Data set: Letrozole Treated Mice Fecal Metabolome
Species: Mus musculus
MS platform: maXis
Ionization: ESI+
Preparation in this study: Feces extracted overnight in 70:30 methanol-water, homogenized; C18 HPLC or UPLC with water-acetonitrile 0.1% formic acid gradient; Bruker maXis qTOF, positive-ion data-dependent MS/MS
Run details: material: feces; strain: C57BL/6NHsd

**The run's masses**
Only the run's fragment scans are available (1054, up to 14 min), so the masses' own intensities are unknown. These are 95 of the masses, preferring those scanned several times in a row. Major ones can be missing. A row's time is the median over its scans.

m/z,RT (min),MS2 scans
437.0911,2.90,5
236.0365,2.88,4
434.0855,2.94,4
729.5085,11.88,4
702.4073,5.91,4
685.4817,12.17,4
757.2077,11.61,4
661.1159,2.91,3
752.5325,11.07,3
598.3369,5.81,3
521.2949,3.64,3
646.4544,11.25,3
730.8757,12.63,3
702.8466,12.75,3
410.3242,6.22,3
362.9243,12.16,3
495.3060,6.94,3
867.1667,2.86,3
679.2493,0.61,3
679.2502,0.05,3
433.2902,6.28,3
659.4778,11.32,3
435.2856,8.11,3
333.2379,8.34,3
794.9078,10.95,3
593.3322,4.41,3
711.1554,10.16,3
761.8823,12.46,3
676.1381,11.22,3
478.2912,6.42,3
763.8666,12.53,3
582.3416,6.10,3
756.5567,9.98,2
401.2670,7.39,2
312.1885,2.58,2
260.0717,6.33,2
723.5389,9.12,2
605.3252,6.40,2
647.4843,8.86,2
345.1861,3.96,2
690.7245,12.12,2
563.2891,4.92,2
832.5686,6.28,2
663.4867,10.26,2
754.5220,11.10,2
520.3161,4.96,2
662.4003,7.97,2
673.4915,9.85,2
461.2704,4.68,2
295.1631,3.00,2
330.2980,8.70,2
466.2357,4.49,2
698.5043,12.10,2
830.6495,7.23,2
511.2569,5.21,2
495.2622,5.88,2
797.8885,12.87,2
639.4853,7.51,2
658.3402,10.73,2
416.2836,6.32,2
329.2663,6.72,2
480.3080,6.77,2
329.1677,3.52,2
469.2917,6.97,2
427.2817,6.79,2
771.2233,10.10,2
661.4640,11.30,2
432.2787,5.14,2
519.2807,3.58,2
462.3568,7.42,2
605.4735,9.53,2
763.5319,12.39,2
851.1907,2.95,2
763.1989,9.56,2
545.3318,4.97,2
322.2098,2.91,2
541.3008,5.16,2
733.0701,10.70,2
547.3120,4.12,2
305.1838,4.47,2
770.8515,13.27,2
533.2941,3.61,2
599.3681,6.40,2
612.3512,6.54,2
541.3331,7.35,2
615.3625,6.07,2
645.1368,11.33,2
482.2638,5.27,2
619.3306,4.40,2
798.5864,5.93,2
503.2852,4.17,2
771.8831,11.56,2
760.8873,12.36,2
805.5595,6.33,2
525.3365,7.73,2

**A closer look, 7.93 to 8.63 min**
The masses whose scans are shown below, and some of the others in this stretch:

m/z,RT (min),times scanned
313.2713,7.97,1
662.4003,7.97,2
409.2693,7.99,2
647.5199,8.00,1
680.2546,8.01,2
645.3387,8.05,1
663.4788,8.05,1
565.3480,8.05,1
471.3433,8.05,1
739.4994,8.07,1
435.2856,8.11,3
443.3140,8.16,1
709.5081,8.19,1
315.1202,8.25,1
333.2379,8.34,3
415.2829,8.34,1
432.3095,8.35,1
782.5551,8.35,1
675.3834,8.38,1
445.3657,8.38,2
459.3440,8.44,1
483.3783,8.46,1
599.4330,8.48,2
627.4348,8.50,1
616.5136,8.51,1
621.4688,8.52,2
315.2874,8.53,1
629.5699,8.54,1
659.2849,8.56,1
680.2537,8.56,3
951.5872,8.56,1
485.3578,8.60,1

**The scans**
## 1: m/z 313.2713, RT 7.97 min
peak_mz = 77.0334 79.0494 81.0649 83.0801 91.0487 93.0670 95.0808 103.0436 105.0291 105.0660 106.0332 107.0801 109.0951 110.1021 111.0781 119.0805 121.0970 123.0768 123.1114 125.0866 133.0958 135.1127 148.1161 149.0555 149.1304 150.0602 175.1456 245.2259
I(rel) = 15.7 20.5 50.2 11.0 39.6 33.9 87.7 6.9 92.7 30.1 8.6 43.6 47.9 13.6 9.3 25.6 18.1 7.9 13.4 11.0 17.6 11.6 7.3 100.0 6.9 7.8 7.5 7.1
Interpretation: Best ion formula, uncertain: C19H37O3+. A better scan would help confirm this. Some main peaks are unassigned, so the spectrum may be mixed.

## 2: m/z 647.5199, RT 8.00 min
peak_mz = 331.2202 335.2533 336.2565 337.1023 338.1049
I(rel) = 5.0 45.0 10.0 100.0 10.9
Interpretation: Composition C38H72NaO6+; not identified further.

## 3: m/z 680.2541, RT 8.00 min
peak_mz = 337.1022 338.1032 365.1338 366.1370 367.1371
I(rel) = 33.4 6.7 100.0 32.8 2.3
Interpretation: Tentative formulas, best first: C32H42NO15+, score 0.29.

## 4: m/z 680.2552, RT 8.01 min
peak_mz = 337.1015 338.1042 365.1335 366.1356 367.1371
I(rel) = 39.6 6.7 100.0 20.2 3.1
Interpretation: Tentative formulas, best first: C32H42NO15+, score 0.14.

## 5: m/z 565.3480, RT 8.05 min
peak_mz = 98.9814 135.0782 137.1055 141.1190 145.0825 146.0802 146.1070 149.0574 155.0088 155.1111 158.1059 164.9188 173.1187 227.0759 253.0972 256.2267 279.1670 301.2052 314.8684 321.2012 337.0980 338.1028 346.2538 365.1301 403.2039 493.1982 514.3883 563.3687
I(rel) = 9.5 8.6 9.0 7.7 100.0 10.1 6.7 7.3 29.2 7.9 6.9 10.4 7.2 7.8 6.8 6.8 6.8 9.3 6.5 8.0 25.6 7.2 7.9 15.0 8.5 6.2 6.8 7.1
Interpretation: Best ion formula, uncertain: C28H54O9P+. A better scan would help confirm this. Some main peaks are unassigned, so the spectrum may be mixed.

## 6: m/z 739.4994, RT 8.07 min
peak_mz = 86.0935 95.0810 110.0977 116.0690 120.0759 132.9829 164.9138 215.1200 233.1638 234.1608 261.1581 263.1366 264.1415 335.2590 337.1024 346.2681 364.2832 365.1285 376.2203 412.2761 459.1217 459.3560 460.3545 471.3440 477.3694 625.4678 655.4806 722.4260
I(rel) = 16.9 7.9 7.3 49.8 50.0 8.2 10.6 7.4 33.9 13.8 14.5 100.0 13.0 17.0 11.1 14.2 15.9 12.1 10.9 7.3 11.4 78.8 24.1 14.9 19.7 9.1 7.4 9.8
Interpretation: Ion C42H67N4O7+, likely [M+H]+ of C42H66N4O7; structure open. Confidence 0.93. Class: Carboxylic acids and derivatives.

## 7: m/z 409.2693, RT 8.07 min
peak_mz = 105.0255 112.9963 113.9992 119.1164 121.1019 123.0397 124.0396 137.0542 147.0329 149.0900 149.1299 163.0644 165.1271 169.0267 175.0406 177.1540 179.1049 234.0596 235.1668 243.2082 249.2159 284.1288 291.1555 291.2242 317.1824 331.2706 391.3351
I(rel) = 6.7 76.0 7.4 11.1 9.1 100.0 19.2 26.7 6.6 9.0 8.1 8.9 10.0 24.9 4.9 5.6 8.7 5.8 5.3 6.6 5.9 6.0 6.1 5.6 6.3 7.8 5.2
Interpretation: Low-mass fragments fit 149.0900 C5H13N2O3+, 119.1164 C5H15N2O+. Tentative formulas, best first: C22H37N2O5+, score 0.27.

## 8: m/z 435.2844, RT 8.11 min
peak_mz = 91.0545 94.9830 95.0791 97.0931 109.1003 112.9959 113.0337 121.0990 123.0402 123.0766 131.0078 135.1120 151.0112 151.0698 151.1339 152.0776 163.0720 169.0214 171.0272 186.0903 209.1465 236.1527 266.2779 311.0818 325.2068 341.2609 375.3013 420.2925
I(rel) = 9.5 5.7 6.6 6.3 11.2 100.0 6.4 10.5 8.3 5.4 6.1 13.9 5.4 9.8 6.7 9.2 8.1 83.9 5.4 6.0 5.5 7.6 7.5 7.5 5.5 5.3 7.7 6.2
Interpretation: Best ion formula, uncertain: C24H39N2O5+. Confidence 0.55.

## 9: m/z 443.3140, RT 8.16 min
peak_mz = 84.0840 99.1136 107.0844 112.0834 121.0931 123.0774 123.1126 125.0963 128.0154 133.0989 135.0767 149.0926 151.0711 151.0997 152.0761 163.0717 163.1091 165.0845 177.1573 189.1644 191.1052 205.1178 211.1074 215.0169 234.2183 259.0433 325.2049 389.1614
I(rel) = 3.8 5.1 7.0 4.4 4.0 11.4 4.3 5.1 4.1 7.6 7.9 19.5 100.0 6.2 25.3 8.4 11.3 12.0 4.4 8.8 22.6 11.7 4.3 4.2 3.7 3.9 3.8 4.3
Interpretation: Best ion formula, uncertain: C28H43O4+. Some main peaks are unassigned, so the spectrum may be mixed.

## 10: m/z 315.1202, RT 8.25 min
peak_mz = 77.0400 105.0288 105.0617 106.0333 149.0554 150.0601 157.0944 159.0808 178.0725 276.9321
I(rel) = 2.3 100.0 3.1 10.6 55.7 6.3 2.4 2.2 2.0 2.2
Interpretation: Best ion formula, uncertain: C18H19O5+. A better scan would help confirm this. Some main peaks are unassigned, so the spectrum may be mixed.

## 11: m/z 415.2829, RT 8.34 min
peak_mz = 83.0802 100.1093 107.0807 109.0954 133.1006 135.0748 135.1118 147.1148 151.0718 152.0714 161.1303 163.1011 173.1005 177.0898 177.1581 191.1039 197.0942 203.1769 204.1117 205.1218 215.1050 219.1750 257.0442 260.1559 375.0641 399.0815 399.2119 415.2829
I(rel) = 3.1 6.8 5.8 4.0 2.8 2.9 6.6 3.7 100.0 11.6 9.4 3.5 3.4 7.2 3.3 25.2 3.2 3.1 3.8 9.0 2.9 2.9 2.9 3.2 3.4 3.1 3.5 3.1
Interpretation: Best ion formula, uncertain: C26H39O4+. Some main peaks are unassigned, so the spectrum may be mixed.

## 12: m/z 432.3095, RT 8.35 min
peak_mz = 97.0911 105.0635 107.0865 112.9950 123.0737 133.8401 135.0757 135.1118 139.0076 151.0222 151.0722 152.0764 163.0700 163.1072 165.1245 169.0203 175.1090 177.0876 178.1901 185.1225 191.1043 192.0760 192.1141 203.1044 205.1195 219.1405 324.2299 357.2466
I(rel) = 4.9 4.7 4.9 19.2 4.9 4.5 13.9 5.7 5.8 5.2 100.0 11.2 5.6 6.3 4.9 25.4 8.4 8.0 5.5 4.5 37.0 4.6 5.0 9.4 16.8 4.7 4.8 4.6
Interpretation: Composition C26H42NO4+; not identified further. Some main peaks are unassigned, so the spectrum may be mixed.

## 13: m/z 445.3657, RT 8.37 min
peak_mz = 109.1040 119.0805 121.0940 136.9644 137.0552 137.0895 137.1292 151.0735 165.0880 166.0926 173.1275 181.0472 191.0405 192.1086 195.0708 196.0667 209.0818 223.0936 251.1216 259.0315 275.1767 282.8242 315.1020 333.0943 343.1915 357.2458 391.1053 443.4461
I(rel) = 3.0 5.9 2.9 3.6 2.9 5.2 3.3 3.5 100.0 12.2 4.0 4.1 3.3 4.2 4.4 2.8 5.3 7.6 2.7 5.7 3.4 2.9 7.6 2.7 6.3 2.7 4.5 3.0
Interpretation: Composition C29H49O3+; not identified further. Some main peaks are unassigned, so the spectrum may be mixed.

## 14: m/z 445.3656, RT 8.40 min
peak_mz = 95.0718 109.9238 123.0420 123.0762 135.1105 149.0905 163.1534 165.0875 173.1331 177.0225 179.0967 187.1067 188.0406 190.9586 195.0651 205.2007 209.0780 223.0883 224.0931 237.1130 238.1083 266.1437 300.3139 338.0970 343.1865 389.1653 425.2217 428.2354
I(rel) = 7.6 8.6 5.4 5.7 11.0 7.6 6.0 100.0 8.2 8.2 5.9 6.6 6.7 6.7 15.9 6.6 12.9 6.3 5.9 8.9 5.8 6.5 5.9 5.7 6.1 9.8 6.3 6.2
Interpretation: Best ion formula, uncertain: C29H49O3+. Some main peaks are unassigned, so the spectrum may be mixed.

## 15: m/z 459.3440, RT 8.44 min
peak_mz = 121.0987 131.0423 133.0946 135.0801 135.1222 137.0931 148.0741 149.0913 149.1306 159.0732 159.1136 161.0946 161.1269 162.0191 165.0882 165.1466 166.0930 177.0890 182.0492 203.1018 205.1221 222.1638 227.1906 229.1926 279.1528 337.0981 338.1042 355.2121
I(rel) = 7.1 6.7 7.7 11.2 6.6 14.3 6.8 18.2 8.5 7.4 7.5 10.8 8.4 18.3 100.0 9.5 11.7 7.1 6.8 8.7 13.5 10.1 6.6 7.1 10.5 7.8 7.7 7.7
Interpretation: Best ion formula, uncertain: C29H47O4+. Confidence 0.56. Class: Prenol lipids.

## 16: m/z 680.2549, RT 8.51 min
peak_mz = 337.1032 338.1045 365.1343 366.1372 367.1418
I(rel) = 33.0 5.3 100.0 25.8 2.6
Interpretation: Tentative formulas, best first: C32H42NO15+, score 0.19.

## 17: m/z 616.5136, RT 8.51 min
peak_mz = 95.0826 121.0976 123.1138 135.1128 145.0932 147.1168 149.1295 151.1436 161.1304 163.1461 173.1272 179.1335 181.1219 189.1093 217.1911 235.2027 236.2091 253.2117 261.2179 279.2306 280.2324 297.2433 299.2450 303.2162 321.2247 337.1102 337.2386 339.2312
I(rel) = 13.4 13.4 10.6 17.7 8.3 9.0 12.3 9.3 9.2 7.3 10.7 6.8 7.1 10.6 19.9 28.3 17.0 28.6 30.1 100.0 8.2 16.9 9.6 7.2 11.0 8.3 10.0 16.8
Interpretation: Best ion formula, uncertain: C35H70NO7+.

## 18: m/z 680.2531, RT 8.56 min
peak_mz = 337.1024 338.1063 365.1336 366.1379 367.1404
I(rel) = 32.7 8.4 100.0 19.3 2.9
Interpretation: Tentative formulas, best first: C32H42NO15+, score 0.44.

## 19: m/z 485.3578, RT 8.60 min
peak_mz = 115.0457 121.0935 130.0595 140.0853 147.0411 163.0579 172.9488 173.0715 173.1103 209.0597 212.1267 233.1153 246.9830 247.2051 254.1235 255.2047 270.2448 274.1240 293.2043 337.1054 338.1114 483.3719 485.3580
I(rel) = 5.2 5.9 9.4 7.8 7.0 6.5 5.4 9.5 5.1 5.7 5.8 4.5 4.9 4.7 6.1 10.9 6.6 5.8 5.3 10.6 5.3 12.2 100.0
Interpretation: Best ion formula, uncertain: C29H50NaO4+. This ion alone may not settle the call.

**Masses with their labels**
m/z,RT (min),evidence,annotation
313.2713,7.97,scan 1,tentatively C19H37O3+ (the spectrum may be mixed)
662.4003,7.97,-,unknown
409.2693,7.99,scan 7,unknown
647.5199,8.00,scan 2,probably C38H72NaO6+
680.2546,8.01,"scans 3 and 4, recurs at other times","unknown (perhaps background, or a peak's tail)"
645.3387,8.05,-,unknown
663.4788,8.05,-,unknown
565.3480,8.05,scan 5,tentatively C28H54O9P+ (the spectrum may be mixed)
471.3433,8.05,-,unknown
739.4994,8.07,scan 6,probably C42H66N4O7 [M+H]+
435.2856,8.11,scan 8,tentatively C24H39N2O5+
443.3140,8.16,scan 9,tentatively C28H43O4+ (the spectrum may be mixed)
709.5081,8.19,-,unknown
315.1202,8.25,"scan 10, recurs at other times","tentatively C18H19O5+ (the spectrum may be mixed) (perhaps background, or a peak's tail)"
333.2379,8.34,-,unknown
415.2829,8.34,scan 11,tentatively C26H39O4+ (the spectrum may be mixed)
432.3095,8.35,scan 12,probably C26H42NO4+ (the spectrum may be mixed)
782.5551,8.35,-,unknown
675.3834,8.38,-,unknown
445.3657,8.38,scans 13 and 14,probably C29H49O3+ (the spectrum may be mixed)
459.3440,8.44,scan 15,tentatively C29H47O4+
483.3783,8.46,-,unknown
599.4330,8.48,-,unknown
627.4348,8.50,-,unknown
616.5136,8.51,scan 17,tentatively C35H70NO7+
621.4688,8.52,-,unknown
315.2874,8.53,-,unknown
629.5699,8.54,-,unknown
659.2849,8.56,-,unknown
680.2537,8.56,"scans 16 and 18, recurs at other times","unknown (perhaps background, or a peak's tail)"
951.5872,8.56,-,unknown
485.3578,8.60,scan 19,tentatively C29H50NaO4+